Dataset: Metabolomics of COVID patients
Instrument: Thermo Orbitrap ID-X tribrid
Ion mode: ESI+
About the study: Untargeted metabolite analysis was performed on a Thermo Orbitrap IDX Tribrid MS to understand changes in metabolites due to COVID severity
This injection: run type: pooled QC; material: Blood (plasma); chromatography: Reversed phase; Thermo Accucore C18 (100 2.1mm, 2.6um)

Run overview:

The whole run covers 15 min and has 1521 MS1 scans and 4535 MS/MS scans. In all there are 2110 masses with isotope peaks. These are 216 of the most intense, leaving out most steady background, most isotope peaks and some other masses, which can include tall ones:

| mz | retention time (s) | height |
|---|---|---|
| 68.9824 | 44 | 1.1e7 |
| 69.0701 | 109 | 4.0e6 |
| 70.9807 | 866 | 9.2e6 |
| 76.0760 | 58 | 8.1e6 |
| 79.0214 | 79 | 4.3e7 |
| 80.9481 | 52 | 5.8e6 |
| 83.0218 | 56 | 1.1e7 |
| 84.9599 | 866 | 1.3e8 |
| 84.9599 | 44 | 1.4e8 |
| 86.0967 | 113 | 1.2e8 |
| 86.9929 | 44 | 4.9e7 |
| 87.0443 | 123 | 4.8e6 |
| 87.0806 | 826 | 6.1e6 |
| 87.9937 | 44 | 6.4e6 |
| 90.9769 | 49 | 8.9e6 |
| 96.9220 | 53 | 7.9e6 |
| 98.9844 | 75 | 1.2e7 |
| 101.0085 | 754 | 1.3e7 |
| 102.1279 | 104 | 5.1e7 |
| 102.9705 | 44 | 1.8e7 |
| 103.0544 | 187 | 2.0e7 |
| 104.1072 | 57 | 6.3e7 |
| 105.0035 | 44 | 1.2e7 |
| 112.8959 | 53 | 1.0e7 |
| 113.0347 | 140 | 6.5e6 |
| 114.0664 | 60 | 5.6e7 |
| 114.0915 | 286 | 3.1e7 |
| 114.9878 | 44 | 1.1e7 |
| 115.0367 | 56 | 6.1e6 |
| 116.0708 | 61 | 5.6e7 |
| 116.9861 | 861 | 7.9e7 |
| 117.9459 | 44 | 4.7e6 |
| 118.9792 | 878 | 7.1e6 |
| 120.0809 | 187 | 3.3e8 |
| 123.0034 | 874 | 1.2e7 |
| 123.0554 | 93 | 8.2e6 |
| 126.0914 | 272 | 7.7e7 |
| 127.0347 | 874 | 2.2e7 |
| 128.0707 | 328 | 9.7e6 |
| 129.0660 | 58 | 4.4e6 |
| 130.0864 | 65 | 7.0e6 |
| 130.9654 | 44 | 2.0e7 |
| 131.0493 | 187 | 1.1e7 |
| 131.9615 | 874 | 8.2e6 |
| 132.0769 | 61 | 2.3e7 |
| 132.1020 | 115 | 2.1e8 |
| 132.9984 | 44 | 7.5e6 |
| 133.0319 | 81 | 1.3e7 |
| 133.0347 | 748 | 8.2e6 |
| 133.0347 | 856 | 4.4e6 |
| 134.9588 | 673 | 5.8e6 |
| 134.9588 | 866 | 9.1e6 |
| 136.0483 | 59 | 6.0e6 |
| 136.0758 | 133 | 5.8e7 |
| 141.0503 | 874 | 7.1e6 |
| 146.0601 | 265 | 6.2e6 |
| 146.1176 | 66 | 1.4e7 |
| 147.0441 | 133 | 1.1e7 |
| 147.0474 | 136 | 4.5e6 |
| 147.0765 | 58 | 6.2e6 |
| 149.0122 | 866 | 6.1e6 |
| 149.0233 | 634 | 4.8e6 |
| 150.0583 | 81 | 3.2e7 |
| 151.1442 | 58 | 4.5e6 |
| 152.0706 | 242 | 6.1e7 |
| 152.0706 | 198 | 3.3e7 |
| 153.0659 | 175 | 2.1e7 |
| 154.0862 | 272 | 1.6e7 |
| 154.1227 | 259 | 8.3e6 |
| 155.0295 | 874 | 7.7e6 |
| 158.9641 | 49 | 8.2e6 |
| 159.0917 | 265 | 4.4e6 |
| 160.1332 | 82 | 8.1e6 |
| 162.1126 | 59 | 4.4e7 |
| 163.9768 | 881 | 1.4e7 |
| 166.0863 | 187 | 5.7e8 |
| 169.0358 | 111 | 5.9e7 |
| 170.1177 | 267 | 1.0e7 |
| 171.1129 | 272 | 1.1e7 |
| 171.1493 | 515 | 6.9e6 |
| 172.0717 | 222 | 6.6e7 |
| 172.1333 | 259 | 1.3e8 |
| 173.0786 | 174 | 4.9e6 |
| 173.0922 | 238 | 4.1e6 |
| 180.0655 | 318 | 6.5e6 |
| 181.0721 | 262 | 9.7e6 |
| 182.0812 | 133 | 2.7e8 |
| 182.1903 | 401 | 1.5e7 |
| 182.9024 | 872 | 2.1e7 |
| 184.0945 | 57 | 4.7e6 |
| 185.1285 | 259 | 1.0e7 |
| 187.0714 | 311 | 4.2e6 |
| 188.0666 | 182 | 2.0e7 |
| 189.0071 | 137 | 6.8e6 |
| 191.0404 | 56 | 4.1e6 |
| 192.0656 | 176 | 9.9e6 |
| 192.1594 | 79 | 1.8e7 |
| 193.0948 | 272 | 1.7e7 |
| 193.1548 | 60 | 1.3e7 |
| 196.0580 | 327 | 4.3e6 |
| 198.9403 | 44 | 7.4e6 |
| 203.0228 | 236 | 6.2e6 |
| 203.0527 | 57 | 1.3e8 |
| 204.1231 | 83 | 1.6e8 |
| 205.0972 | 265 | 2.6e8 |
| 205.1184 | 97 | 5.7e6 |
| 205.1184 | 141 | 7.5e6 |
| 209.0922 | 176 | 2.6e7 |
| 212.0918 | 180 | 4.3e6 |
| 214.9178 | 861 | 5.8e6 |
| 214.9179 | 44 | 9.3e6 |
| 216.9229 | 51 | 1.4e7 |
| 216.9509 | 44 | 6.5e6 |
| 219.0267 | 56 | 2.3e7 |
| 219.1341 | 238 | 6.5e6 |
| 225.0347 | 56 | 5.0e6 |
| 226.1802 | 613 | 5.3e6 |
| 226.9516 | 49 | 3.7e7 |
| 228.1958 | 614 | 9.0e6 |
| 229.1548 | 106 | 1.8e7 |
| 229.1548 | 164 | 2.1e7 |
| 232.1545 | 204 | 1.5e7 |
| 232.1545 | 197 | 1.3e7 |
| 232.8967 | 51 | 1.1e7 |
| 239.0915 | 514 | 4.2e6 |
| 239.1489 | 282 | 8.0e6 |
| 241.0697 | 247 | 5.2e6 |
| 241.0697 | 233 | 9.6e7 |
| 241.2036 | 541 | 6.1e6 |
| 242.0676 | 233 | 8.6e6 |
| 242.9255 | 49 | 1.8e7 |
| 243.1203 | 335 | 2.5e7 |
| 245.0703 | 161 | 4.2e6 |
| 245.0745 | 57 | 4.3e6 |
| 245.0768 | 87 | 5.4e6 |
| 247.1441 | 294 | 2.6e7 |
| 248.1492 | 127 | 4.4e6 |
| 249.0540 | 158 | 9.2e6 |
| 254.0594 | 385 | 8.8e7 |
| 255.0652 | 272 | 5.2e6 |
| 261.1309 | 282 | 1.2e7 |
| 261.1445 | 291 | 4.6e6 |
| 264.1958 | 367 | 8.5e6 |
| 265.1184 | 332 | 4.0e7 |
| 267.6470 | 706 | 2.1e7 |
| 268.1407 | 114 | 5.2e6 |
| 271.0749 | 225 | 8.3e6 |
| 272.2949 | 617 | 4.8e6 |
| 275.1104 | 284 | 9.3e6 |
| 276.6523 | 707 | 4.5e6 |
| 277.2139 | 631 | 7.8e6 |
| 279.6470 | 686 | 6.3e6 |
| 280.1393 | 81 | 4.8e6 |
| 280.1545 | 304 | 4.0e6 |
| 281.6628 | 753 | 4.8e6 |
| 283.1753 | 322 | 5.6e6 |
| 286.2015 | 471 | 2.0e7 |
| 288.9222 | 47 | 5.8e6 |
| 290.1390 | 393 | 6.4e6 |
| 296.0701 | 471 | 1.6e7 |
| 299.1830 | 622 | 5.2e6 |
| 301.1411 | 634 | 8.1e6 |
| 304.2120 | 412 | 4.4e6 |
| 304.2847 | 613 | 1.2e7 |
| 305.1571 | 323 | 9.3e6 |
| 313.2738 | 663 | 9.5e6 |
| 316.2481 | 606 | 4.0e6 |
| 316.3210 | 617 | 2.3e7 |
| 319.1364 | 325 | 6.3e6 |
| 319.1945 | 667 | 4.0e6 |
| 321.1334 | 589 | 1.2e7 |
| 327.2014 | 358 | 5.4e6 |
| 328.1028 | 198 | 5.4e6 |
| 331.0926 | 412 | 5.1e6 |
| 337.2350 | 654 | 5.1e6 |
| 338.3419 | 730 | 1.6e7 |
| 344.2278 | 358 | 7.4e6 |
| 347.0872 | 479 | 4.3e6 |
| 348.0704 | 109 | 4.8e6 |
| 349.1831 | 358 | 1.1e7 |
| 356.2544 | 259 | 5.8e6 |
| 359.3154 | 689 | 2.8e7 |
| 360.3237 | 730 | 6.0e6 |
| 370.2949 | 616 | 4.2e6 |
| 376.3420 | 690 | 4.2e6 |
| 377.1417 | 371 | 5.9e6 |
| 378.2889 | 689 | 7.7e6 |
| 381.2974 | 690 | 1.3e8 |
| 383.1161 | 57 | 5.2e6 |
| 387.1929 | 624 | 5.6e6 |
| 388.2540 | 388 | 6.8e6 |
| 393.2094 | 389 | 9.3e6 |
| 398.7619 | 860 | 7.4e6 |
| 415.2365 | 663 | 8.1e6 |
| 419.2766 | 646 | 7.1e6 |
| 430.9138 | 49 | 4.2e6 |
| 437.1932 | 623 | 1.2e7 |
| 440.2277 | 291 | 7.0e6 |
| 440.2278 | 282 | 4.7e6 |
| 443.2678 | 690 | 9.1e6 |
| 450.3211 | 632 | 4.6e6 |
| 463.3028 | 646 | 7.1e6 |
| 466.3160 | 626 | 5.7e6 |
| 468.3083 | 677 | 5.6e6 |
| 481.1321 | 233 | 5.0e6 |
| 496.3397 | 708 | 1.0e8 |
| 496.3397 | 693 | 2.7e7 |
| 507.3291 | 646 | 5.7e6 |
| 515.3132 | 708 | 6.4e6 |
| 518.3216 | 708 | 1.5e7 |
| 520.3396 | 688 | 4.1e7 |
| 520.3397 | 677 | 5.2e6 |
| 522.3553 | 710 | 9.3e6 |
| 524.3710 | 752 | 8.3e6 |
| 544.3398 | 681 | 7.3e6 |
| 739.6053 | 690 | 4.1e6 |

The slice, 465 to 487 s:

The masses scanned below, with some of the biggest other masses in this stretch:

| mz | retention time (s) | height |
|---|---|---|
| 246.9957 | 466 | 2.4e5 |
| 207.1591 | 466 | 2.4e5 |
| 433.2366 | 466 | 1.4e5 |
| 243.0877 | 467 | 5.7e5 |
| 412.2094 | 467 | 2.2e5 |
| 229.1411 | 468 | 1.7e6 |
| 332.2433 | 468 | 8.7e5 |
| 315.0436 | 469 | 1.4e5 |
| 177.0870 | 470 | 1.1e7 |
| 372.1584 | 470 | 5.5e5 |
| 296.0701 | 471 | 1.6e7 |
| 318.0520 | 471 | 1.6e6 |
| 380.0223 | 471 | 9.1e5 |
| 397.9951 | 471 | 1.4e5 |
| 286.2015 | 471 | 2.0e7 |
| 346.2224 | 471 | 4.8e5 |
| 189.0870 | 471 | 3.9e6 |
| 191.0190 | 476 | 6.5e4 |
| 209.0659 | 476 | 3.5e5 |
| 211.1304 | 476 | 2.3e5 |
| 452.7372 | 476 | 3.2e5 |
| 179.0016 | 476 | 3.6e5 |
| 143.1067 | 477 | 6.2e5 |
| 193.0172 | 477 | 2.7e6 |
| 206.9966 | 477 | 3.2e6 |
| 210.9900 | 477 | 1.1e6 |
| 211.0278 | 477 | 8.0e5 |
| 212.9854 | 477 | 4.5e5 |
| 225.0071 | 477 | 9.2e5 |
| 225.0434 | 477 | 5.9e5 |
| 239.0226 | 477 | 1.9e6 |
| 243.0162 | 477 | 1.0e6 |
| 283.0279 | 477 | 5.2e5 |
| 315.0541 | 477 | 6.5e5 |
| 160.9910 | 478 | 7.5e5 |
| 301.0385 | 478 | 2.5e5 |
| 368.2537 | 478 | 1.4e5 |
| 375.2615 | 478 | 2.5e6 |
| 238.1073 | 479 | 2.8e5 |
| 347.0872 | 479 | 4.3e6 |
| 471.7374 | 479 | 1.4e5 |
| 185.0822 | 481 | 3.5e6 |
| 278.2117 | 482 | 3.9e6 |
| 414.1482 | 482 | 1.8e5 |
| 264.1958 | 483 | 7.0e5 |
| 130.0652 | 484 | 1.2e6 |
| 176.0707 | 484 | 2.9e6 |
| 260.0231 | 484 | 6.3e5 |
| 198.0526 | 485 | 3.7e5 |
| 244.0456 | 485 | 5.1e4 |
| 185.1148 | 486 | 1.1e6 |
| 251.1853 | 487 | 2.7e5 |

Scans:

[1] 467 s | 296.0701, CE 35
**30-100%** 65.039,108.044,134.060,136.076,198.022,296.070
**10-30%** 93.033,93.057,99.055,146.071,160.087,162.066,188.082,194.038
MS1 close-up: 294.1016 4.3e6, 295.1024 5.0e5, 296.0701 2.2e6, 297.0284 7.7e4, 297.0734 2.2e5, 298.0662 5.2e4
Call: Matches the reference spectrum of Acetyl-sulfamethoxazole. Formula C12H13N3O4S, ion [M+H]+, structure CC(=O)Nc1ccc(S(=O)(=O)Nc2cc(C)on2)cc1. Belongs to Benzenoids > Benzene and substituted derivatives.

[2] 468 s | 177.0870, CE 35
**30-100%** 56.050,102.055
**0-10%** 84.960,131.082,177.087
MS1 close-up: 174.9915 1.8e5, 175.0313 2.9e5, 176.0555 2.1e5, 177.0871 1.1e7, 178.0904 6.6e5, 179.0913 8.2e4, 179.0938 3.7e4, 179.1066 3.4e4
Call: Peaks explained: 102.055 C4H8NO2+, 56.050 C3H6N+. Likely formula C6H12N2O4 ([M+H]+, ion C6H13N2O4+). Estimated probability 0.98. Likely class: Carboxylic acids and derivatives.
Ranked candidates for C6H12N2O4 [M+H]+:
Ethylenediaminediacetic acid, O=C(O)CNCCNCC(=O)O, p=0.41
2-amino-3-(carboxymethylamino)butanoic acid, CC(NCC(=O)O)C(N)C(=O)O, p=0.05
2-amino-4-(carboxymethylamino)butanoic acid, NC(CCNCC(=O)O)C(=O)O (in silico), p=0.03
not listed, p=0.51

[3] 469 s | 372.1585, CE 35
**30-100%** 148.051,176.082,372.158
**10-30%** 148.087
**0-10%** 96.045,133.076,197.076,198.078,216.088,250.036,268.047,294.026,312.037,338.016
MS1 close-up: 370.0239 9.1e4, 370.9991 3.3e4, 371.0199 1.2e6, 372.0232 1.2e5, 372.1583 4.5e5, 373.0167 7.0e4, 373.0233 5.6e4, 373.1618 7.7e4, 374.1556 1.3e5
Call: Fragment formulas: 176.082 C9H10N3O+, 148.087 C8H10N3+, 148.051 C7H6N3O+. [M+H]+, C19H22ClN5O, O=c1n(CCCN2CCN(c3cccc(Cl)c3)CC2)nc2ccccn12, Trazodone [level 2]. Class: Diazinanes.

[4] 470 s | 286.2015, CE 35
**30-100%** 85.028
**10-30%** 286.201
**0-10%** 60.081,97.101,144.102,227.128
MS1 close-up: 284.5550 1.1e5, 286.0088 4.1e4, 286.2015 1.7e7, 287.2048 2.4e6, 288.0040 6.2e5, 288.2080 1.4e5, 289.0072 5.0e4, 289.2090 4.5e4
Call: Fragment formulas: 227.128 C12H19O4+, 85.028 C4H5O2+, 60.081 C3H10N+. The ion is C15H28NO4+. Estimated probability 1.00. Likely class: Fatty Acyls.

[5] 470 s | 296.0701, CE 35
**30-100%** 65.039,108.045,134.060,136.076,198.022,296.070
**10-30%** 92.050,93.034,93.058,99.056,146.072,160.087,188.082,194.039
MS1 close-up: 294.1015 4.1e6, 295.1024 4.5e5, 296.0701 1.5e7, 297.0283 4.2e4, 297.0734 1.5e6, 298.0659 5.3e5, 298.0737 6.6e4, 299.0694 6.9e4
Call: Peaks explained: 134.060 C8H8NO+, 108.045 C6H6NO+. [M+H]+ of Acetyl-sulfamethoxazole (C12H13N3O4S); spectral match. CC(=O)Nc1ccc(S(=O)(=O)Nc2cc(C)on2)cc1. Class: Benzene and substituted derivatives.

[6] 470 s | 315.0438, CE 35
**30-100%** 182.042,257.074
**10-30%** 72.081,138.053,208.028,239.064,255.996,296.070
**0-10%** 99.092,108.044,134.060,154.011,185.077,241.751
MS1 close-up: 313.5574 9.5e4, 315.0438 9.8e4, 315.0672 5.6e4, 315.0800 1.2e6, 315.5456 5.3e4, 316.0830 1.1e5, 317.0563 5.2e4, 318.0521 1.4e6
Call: Fragments with one fitting formula: 108.044 C6H6NO+, 99.092 C5H11N2+, 72.081 C4H10N+. No formula scored well. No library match. The spectrum may be mixed.

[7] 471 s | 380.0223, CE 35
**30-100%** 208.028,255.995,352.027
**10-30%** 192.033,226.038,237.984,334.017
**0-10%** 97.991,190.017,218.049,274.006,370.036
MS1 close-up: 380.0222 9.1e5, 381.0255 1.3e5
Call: Mass differences fit CO to 352.027, CH2O2 to 334.017. Ranked ion formulas (unconfirmed): C11H14N3O8S2+, score 0.08. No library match.

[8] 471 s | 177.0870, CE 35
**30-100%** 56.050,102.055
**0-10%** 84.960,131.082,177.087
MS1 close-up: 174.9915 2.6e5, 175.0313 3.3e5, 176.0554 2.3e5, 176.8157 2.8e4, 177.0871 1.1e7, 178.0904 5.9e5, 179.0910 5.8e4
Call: Assigned ions: 102.055 C4H8NO2+, 56.050 C3H6N+. Likely formula C6H12N2O4 ([M+H]+, ion C6H13N2O4+). Estimated probability 0.98. Likely class: Carboxylic acids and derivatives.
Ranked candidates for C6H12N2O4 [M+H]+:
Ethylenediaminediacetic acid, O=C(O)CNCCNCC(=O)O, p=0.41
2-amino-3-(carboxymethylamino)butanoic acid, CC(NCC(=O)O)C(N)C(=O)O, p=0.05
2-amino-4-(carboxymethylamino)butanoic acid, NC(CCNCC(=O)O)C(=O)O (in silico), p=0.03
not listed, p=0.51

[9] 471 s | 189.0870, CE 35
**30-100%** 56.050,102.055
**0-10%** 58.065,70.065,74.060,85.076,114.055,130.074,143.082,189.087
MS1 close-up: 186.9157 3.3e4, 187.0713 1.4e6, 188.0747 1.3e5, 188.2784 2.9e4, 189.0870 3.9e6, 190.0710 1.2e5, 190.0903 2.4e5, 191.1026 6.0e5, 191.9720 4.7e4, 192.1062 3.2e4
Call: Peaks explained: 102.055 C4H8NO2+, 74.060 C3H8NO+, 58.065 C3H8N+, 56.050 C3H6N+. The ion is C7H13N2O4+. Estimated probability 1.00. Likely class: Carboxylic acids and derivatives. May be an in-source fragment.

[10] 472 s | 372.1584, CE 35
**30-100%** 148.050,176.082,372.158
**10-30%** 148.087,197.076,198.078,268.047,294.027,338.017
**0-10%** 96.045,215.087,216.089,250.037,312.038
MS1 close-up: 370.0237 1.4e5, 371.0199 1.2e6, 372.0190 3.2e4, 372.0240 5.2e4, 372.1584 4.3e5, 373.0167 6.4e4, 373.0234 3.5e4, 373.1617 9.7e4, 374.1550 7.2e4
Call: Peaks explained: 176.082 C9H10N3O+, 148.050 C7H6N3O+. Trazodone, O=c1n(CCCN2CCN(c3cccc(Cl)c3)CC2)nc2ccccn12; C19H22ClN5O, [M+H]+. No standard was run. Estimated probability 0.94. Likely class: Diazinanes.
Ranked candidates for C19H22ClN5O [M+H]+:
Trazodone, O=c1n(CCCN2CCN(c3cccc(Cl)c3)CC2)nc2ccccn12, p=0.94
not listed, p=0.06

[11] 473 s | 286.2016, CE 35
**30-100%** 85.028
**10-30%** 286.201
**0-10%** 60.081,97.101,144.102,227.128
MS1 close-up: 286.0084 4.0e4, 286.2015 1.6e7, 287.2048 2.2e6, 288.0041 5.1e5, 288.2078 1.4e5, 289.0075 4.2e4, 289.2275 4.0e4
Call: Assigned ions: 227.128 C12H19O4+, 85.028 C4H5O2+, 60.081 C3H10N+. The ion is C15H28NO4+. Estimated probability 1.00. Likely class: Fatty Acyls.

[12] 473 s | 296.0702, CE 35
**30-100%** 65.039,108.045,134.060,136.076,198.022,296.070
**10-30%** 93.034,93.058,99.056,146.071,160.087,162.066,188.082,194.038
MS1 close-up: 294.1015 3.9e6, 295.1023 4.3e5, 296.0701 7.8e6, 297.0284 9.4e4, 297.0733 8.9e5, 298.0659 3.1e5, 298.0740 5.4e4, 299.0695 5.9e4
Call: Peaks explained: 198.022 C8H8NO3S+, 188.082 C10H10N3O+, 136.076 C8H10NO+, 134.060 C8H8NO+, 108.045 C6H6NO+, 65.039 C5H5+. [M+H]+, C12H13N3O4S, CC(=O)Nc1ccc(S(=O)(=O)Nc2cc(C)on2)cc1, Acetyl-sulfamethoxazole [level 2]. Belongs to Benzenoids / Benzene and substituted derivatives.

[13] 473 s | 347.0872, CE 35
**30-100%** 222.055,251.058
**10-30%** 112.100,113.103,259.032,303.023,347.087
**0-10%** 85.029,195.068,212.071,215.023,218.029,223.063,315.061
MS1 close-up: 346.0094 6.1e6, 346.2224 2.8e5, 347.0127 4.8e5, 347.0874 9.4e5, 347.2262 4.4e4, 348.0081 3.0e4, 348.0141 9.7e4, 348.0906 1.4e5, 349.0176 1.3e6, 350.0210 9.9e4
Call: Peaks explained: 315.061 C15H11N2O6+, 222.055 C14H8NO2+, 212.071 C13H10NO2+. Likely formula C16H14N2O7 ([M+H]+, ion C16H15N2O7+). Estimated probability 0.92. Likely class: Benzene and substituted derivatives.
Ranked candidates for C16H14N2O7 [M+H]+:
COC(=O)c1c(C)nc(CO)c(C(=O)O)c1-c1ccccc1[N+](=O)[O-], p=0.12
COC(=O)c1c(C)nc(CO)c(C(=O)O)c1-c1cccc([N+](=O)[O-])c1 (in silico), p=0.03
not listed, p=0.85

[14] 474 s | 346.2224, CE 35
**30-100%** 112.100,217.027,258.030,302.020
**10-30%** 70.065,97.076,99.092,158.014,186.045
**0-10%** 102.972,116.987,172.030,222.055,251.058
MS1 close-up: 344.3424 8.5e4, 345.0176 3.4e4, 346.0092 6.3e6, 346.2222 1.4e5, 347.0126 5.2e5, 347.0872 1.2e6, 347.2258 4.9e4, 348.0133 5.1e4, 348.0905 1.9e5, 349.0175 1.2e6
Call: Ion formula probably C17H32NO6+. This spectrum alone may not be enough to confirm it. Much of the strong signal is not assigned to this ion. The spectrum may be mixed.

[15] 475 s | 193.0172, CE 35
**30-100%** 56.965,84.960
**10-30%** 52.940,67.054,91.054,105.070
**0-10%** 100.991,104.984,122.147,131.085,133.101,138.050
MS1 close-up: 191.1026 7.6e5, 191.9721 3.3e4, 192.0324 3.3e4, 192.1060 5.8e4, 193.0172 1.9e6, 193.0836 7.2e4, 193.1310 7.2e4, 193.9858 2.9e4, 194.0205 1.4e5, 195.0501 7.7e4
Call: Fragments with one fitting formula: 67.054 C5H7+. No formula scored well. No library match.

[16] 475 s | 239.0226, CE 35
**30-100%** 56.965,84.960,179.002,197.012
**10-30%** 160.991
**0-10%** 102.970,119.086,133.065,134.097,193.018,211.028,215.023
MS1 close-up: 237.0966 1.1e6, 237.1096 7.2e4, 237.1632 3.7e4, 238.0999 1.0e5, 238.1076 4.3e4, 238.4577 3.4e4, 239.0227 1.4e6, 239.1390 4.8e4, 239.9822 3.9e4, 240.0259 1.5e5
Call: Probably not a sample metabolite as such: calcium adduct ion, CaC9H11O5+. Estimated probability 0.57.

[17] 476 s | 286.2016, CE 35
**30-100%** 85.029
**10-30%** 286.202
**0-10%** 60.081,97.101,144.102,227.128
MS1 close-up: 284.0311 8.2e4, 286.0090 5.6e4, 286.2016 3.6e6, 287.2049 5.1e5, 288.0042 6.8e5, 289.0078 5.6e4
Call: Peaks explained: 227.128 C12H19O4+, 85.029 C4H5O2+, 60.081 C3H10N+. The ion is C15H28NO4+. Estimated probability 1.00. Likely class: Fatty Acyls.

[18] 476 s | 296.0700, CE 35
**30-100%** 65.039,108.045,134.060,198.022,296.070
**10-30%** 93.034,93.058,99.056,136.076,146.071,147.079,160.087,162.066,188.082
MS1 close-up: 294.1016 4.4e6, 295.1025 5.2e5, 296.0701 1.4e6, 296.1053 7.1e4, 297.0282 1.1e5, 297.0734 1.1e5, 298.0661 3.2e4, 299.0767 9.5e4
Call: Fragments: 134.060 C8H8NO+, 108.045 C6H6NO+. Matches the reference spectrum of Acetyl-sulfamethoxazole. Formula C12H13N3O4S, ion [M+H]+, structure N(c1cc(C)on1)S(=O)(=O)c1ccc(NC(C)=O)cc1. (Benzene and substituted derivatives)

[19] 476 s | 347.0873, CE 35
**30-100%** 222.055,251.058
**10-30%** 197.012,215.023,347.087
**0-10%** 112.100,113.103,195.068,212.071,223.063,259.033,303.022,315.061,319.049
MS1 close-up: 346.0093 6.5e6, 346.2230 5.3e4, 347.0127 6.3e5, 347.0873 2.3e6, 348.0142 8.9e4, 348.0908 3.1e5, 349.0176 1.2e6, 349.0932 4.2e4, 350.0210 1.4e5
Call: Fragment formulas: 315.061 C15H11N2O6+, 222.055 C14H8NO2+, 212.071 C13H10NO2+. Likely formula C16H14N2O7 ([M+H]+, ion C16H15N2O7+). Estimated probability 0.91. Likely class: Benzene and substituted derivatives.
Ranked candidates for C16H14N2O7 [M+H]+:
COC(=O)c1c(C)nc(CO)c(C(=O)O)c1-c1ccccc1[N+](=O)[O-], p=0.12
COC(=O)c1c(C)nc(CO)c(C(=O)O)c1-c1cccc([N+](=O)[O-])c1 (in silico), p=0.03
not listed, p=0.85

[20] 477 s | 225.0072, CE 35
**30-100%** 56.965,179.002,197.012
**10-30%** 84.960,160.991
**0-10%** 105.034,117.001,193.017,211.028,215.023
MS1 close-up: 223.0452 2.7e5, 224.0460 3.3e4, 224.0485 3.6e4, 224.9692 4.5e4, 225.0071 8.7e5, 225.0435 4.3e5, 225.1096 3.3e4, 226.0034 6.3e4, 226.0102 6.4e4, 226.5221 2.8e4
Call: Probably not a sample metabolite as such: calcium adduct ion, CaC8H9O5+. Estimated probability 0.83.

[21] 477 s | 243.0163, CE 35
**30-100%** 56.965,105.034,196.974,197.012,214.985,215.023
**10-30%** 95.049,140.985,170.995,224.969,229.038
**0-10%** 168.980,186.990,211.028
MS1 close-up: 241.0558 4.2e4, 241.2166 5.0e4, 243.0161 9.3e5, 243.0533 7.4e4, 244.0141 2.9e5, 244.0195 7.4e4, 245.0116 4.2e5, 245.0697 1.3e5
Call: Mass differences fit C2H4 to 214.985, C2H6O to 196.974. Fragments with one fitting formula: 95.049 C6H7O+. No formula scored well. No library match.

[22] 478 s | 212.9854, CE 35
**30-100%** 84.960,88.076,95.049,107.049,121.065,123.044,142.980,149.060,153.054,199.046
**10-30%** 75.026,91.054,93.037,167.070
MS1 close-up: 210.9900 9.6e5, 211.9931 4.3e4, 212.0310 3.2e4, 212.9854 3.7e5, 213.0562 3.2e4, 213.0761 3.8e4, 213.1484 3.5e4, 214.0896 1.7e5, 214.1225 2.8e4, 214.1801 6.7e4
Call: No formula scored well. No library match.

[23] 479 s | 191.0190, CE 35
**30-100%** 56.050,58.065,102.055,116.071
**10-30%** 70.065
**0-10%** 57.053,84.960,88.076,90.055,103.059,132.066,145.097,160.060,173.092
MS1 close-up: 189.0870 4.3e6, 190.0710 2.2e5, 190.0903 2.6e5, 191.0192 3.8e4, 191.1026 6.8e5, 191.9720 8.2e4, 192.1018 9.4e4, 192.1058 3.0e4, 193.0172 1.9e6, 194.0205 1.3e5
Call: No formula scored well. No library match. The spectrum may be mixed.

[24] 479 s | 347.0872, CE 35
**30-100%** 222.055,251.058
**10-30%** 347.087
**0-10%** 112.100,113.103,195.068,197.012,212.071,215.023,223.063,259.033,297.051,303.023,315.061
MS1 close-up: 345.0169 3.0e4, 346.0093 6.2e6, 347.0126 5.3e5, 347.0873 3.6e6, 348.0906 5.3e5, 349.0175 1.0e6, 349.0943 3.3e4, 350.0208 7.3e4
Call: Fragments: 315.061 C15H11N2O6+, 222.055 C14H8NO2+, 212.071 C13H10NO2+. Likely formula C16H14N2O7 ([M+H]+, ion C16H15N2O7+). Estimated probability 0.92. Likely class: Benzene and substituted derivatives.
Ranked candidates for C16H14N2O7 [M+H]+:
COC(=O)c1c(C)nc(CO)c(C(=O)O)c1-c1ccccc1[N+](=O)[O-], p=0.12
COC(=O)c1c(C)nc(CO)c(C(=O)O)c1-c1cccc([N+](=O)[O-])c1 (in silico), p=0.03
not listed, p=0.85

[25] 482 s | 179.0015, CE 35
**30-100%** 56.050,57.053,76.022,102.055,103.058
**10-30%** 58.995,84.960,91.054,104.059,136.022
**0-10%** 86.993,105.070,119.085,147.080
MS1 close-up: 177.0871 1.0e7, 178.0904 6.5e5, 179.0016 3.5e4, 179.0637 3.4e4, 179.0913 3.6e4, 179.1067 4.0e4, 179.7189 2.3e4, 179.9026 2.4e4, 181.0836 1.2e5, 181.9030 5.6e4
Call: No formula scored well. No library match. The spectrum may be mixed.

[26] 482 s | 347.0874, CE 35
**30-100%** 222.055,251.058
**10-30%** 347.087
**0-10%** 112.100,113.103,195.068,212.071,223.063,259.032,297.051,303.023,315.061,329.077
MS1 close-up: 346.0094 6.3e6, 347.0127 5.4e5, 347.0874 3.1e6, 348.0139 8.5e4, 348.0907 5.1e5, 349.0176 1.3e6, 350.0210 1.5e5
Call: Fragment formulas: 315.061 C15H11N2O6+, 222.055 C14H8NO2+, 212.071 C13H10NO2+. Likely formula C16H14N2O7 ([M+H]+, ion C16H15N2O7+). Estimated probability 0.92. Likely class: Benzene and substituted derivatives.
Ranked candidates for C16H14N2O7 [M+H]+:
COC(=O)c1c(C)nc(CO)c(C(=O)O)c1-c1ccccc1[N+](=O)[O-], p=0.12
COC(=O)c1c(C)nc(CO)c(C(=O)O)c1-c1cccc([N+](=O)[O-])c1 (in silico), p=0.03
not listed, p=0.85

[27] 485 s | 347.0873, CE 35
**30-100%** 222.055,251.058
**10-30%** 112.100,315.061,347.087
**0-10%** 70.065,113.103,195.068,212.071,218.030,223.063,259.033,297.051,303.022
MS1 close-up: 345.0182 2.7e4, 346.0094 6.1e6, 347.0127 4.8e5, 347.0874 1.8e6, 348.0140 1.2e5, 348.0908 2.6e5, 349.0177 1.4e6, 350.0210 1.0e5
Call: Fragment formulas: 315.061 C15H11N2O6+, 222.055 C14H8NO2+, 212.071 C13H10NO2+. Likely formula C16H14N2O7 ([M+H]+, ion C16H15N2O7+). Estimated probability 0.92. Likely class: Benzene and substituted derivatives.
Ranked candidates for C16H14N2O7 [M+H]+:
COC(=O)c1c(C)nc(CO)c(C(=O)O)c1-c1ccccc1[N+](=O)[O-], p=0.12
COC(=O)c1c(C)nc(CO)c(C(=O)O)c1-c1cccc([N+](=O)[O-])c1 (in silico), p=0.03
not listed, p=0.85

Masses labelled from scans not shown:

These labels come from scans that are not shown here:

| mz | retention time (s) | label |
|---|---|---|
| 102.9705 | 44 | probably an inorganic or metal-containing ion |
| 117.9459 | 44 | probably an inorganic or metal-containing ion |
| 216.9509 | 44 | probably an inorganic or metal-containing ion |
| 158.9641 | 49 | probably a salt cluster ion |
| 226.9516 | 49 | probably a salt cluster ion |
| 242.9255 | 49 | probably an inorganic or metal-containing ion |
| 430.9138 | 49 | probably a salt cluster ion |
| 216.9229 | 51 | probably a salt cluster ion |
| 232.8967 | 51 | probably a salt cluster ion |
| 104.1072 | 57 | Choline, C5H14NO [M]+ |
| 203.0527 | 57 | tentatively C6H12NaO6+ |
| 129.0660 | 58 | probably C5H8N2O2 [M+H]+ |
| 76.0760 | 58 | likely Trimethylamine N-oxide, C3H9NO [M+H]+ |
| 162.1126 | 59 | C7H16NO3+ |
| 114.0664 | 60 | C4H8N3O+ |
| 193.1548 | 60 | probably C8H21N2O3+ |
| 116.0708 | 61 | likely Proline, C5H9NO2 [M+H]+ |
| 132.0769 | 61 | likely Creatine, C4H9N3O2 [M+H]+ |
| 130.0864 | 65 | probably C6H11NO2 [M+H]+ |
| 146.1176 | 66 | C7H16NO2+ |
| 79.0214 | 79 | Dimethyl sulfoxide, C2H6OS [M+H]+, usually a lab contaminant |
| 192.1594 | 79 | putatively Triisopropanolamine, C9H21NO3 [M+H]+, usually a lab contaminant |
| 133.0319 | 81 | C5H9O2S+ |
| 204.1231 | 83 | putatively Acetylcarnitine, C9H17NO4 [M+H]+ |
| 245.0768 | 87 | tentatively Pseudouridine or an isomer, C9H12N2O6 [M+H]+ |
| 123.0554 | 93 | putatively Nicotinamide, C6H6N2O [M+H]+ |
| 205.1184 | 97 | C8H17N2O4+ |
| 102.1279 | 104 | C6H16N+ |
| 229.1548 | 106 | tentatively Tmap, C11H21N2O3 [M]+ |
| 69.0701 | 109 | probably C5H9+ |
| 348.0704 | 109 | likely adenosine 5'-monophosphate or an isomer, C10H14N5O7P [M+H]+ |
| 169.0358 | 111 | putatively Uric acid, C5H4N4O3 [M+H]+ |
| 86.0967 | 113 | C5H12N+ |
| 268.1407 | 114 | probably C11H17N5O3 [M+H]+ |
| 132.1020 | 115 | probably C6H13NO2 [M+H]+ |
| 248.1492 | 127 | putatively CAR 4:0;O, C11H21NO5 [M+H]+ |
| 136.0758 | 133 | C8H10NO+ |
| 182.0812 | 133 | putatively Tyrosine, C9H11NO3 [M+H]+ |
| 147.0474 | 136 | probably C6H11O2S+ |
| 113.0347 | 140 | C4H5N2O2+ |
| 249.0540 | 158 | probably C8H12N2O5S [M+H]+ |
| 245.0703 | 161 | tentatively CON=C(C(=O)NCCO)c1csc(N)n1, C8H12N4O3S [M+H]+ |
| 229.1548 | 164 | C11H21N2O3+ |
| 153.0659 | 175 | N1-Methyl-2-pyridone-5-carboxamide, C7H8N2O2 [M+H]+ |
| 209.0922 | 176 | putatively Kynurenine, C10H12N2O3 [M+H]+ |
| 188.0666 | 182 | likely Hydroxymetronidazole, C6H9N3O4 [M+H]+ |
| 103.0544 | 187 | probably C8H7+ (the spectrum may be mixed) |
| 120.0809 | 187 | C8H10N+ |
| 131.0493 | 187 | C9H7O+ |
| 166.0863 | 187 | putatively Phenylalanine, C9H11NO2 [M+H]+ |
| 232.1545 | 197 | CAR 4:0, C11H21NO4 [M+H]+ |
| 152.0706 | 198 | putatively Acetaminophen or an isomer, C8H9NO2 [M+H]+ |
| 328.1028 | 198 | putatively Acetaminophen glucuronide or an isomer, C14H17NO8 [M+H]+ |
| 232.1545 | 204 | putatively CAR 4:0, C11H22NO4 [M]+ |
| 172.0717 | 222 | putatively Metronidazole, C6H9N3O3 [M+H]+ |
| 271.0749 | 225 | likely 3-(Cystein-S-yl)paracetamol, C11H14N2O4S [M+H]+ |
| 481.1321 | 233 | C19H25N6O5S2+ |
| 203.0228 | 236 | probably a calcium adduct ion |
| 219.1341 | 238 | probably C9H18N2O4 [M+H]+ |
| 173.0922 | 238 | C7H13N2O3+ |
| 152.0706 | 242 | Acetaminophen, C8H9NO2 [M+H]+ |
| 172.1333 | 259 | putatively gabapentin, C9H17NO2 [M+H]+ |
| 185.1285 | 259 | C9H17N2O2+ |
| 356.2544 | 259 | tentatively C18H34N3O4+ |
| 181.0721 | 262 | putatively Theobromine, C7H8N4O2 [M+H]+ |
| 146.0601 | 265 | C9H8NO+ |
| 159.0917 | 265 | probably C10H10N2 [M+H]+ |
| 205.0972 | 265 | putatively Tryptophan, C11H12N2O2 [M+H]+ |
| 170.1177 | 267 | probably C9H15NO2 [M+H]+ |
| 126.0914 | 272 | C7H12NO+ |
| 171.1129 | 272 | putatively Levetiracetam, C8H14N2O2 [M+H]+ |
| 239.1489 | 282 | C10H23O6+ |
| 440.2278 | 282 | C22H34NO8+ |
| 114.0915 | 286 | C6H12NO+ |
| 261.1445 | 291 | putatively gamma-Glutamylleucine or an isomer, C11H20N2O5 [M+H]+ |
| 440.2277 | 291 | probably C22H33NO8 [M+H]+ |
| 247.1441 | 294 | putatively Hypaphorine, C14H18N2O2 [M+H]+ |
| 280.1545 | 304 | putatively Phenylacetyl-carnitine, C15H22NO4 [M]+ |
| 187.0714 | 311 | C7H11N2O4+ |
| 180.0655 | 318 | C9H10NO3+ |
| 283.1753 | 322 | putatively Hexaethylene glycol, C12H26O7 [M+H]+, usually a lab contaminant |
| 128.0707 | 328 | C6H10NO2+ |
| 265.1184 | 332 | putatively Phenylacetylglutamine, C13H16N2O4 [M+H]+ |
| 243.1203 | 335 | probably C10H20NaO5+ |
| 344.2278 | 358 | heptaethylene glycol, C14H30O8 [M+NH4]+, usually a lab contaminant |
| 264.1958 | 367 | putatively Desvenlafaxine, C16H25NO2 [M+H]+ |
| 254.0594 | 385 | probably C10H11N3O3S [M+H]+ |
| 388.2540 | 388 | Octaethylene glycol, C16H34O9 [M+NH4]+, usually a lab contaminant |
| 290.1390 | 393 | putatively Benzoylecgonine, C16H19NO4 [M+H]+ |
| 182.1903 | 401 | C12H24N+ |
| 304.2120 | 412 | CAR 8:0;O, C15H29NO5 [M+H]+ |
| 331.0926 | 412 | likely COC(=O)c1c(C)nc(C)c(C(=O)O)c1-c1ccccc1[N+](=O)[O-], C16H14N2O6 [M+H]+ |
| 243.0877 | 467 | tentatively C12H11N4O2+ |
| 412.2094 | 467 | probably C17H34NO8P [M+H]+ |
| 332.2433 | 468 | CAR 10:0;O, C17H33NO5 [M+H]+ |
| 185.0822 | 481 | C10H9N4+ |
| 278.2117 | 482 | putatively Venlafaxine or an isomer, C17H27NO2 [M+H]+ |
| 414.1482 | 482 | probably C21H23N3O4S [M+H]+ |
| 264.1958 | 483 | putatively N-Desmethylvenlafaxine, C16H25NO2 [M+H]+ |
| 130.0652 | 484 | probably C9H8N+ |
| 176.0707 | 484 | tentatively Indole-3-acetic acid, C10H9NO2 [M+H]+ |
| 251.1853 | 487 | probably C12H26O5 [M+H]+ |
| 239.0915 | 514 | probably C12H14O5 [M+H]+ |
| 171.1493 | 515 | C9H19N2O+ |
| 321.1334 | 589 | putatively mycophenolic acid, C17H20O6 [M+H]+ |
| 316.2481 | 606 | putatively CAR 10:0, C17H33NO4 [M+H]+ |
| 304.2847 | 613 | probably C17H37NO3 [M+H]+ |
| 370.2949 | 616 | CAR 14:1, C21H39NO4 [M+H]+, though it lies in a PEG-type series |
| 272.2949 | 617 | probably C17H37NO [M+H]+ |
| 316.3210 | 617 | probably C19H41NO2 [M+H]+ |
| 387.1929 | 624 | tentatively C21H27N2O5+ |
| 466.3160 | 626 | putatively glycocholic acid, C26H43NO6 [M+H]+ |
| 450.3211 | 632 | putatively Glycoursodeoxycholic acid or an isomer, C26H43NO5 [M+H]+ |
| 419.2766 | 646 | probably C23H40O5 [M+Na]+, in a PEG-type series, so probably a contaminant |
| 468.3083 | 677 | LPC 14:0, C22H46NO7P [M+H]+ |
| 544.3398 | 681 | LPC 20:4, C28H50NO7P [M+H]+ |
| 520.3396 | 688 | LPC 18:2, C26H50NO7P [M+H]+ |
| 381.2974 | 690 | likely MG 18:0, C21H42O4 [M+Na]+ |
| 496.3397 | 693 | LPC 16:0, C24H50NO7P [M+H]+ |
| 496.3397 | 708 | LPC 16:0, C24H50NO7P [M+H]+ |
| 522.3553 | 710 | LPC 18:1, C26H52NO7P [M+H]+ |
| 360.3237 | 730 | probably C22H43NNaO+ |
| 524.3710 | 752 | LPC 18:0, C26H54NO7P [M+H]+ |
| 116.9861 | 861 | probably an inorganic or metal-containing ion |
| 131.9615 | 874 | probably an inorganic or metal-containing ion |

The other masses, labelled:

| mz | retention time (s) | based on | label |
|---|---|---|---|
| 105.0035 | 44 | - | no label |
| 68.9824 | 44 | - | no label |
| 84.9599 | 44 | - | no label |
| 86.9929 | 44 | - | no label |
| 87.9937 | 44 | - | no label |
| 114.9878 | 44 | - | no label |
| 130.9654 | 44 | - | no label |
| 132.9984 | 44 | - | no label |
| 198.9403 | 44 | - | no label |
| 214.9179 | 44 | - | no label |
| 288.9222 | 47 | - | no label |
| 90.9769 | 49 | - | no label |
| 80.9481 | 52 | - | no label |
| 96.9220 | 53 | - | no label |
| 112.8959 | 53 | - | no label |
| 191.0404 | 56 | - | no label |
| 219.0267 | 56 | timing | probably [M+K]+ of the molecule that gives 203.0527 (tentatively C6H12O6) |
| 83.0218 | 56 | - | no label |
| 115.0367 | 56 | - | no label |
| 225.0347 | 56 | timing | probably [M+2Na-H]+ of the molecule that gives 203.0527 (tentatively C6H12O6) |
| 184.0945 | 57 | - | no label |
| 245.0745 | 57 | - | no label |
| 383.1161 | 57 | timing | probably [2M+Na]+ of the molecule that gives 203.0527 (tentatively C6H12O6) |
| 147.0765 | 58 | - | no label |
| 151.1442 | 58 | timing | probably [2M+H]+ of the molecule that gives 76.0760 (likely Trimethylamine N-oxide) |
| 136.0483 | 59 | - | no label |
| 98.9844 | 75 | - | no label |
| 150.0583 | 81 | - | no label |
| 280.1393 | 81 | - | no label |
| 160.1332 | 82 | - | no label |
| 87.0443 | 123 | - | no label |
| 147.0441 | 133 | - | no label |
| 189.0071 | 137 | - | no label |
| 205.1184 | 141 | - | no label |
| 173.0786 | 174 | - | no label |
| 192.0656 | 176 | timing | probably [M+H-NH3]+ of the molecule that gives 209.0922 (putatively Kynurenine) |
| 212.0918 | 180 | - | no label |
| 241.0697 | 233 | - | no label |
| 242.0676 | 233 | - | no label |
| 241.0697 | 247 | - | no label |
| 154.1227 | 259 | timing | probably [M+H-H2O]+ of the molecule that gives 172.1333 (putatively gabapentin) |
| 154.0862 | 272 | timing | probably [M+H-NH3]+ of the molecule that gives 171.1129 (putatively Levetiracetam) |
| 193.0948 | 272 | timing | probably [M+Na]+ of the molecule that gives 171.1129 (putatively Levetiracetam) |
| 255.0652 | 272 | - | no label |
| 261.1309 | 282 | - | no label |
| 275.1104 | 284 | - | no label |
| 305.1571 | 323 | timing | probably [M+Na]+ of the molecule that gives 283.1753 (putatively Hexaethylene glycol), usually a lab contaminant |
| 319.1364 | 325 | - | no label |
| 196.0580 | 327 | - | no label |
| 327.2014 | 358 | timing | probably [M+H]+ of the molecule that gives 344.2278 (heptaethylene glycol), usually a lab contaminant |
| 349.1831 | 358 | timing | probably [M+Na]+ of the molecule that gives 344.2278 (heptaethylene glycol), usually a lab contaminant |
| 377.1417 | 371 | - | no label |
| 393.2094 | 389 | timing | probably [M+Na]+ of the molecule that gives 388.2540 (Octaethylene glycol), usually a lab contaminant |
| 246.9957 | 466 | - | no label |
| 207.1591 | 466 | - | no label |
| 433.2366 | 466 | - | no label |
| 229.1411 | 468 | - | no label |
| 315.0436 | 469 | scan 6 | no label |
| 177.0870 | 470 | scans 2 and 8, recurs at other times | probably C6H12N2O4 [M+H]+ (perhaps background, or a peak's tail) |
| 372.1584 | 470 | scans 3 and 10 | putatively Trazodone, C19H22ClN5O [M+H]+ |
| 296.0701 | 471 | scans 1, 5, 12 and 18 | putatively Acetyl-sulfamethoxazole, C12H13N3O4S [M+H]+ |
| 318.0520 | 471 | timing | probably [M+Na]+ of the molecule that gives 296.0701 (putatively Acetyl-sulfamethoxazole) |
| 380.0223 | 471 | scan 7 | no label |
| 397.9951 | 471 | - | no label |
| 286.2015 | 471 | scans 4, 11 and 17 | C15H28NO4+ |
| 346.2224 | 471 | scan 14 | tentatively C17H32NO6+ (the spectrum may be mixed) |
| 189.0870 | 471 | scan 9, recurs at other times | C7H13N2O4+ (perhaps background, or a peak's tail) |
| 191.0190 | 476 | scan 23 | no label |
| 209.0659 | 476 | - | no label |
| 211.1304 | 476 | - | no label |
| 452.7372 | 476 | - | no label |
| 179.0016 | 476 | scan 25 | no label |
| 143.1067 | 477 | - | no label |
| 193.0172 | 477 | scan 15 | no label |
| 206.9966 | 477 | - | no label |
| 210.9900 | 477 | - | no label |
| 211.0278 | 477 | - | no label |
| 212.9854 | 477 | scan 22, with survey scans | probably an isotope peak of 210.9900 |
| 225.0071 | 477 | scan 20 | probably a calcium adduct ion |
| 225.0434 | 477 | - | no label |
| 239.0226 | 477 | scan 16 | probably a calcium adduct ion |
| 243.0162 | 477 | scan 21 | no label |
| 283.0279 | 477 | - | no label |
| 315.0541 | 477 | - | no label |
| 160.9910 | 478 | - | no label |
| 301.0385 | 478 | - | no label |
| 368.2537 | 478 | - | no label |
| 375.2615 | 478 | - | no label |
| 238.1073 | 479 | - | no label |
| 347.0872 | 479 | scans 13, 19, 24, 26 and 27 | probably C16H14N2O7 [M+H]+ |
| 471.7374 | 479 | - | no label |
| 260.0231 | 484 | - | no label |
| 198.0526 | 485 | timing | probably [M+Na]+ of the molecule that gives 176.0707 (tentatively Indole-3-acetic acid) |
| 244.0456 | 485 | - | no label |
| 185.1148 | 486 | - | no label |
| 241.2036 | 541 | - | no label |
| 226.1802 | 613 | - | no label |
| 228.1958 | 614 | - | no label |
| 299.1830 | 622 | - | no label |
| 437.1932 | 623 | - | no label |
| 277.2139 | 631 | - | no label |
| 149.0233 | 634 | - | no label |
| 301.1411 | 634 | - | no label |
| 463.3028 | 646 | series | likely an ethoxylated polymer, one of a series 44.026 Da apart in neutral mass |
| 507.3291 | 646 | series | likely an ethoxylated polymer, one of a series 44.026 Da apart in neutral mass |
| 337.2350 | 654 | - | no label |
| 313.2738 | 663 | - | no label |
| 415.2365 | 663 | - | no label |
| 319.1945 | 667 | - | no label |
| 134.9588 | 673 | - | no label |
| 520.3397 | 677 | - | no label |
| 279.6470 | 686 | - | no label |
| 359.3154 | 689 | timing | probably [M+H]+ of the molecule that gives 381.2974 (likely MG 18:0) |
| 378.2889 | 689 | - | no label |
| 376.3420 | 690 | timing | probably [M+NH4]+ of the molecule that gives 381.2974 (likely MG 18:0) |
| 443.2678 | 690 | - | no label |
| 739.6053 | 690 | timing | probably [2M+Na]+ of the molecule that gives 381.2974 (likely MG 18:0) |
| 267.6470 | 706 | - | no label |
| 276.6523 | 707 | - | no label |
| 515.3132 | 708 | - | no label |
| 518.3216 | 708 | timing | probably [M+Na]+ of the molecule that gives 496.3397 (LPC 16:0) |
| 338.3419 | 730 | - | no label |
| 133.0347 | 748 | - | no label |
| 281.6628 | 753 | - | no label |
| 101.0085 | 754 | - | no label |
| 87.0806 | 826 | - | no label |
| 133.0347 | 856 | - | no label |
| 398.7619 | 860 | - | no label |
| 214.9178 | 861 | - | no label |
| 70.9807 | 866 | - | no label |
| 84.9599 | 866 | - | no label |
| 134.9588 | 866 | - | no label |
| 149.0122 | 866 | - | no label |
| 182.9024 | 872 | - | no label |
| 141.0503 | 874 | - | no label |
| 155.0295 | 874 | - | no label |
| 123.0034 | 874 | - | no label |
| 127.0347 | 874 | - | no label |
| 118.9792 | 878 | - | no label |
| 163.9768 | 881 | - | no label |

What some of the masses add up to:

- At 57 s, 4 masses probably come from one molecule, C6H12O6: 203.0527 [M+Na]+, 219.0267 [M+K]+, 225.0347 [M+2Na-H]+ and 383.1161 [2M+Na]+.
- At 58 s, 2 masses probably come from one molecule, likely Trimethylamine N-oxide (C3H9NO): 76.0760 [M+H]+ and 151.1442 [2M+H]+.
- At 176 s, 2 masses probably come from one molecule, putatively Kynurenine (C10H12N2O3): 209.0922 [M+H]+ and 192.0656 [M+H-NH3]+.
- At 259 s, 2 masses probably come from one molecule, putatively gabapentin (C9H17NO2): 172.1333 [M+H]+ and 154.1227 [M+H-H2O]+.
- At 272 s, 3 masses probably come from one molecule, putatively Levetiracetam (C8H14N2O2): 171.1129 [M+H]+, 193.0948 [M+Na]+ and 154.0862 [M+H-NH3]+.
- At 322 s, 2 masses probably come from one molecule, putatively Hexaethylene glycol (C12H26O7), usually a lab contaminant: 283.1753 [M+H]+ and 305.1571 [M+Na]+.
- At 358 s, 3 masses probably come from one molecule, heptaethylene glycol (C14H30O8), usually a lab contaminant: 344.2278 [M+NH4]+, 327.2014 [M+H]+ and 349.1831 [M+Na]+.
- At 388 s, 2 masses probably come from one molecule, Octaethylene glycol (C16H34O9), usually a lab contaminant: 388.2540 [M+NH4]+ and 393.2094 [M+Na]+.
- At 471 s, 2 masses probably come from one molecule, putatively Acetyl-sulfamethoxazole (C12H13N3O4S): 296.0701 [M+H]+ and 318.0520 [M+Na]+.
- At 484 s, 2 masses probably come from one molecule, tentatively Indole-3-acetic acid (C10H9NO2): 176.0707 [M+H]+ and 198.0526 [M+Na]+.
- At 690 s, 4 masses probably come from one molecule, likely MG 18:0 (C21H42O4): 381.2974 [M+Na]+, 359.3154 [M+H]+, 376.3420 [M+NH4]+ and 739.6053 [2M+Na]+.
- At 708 s, 2 masses probably come from one molecule, LPC 16:0 (C24H50NO7P): 496.3397 [M+H]+ and 518.3216 [M+Na]+.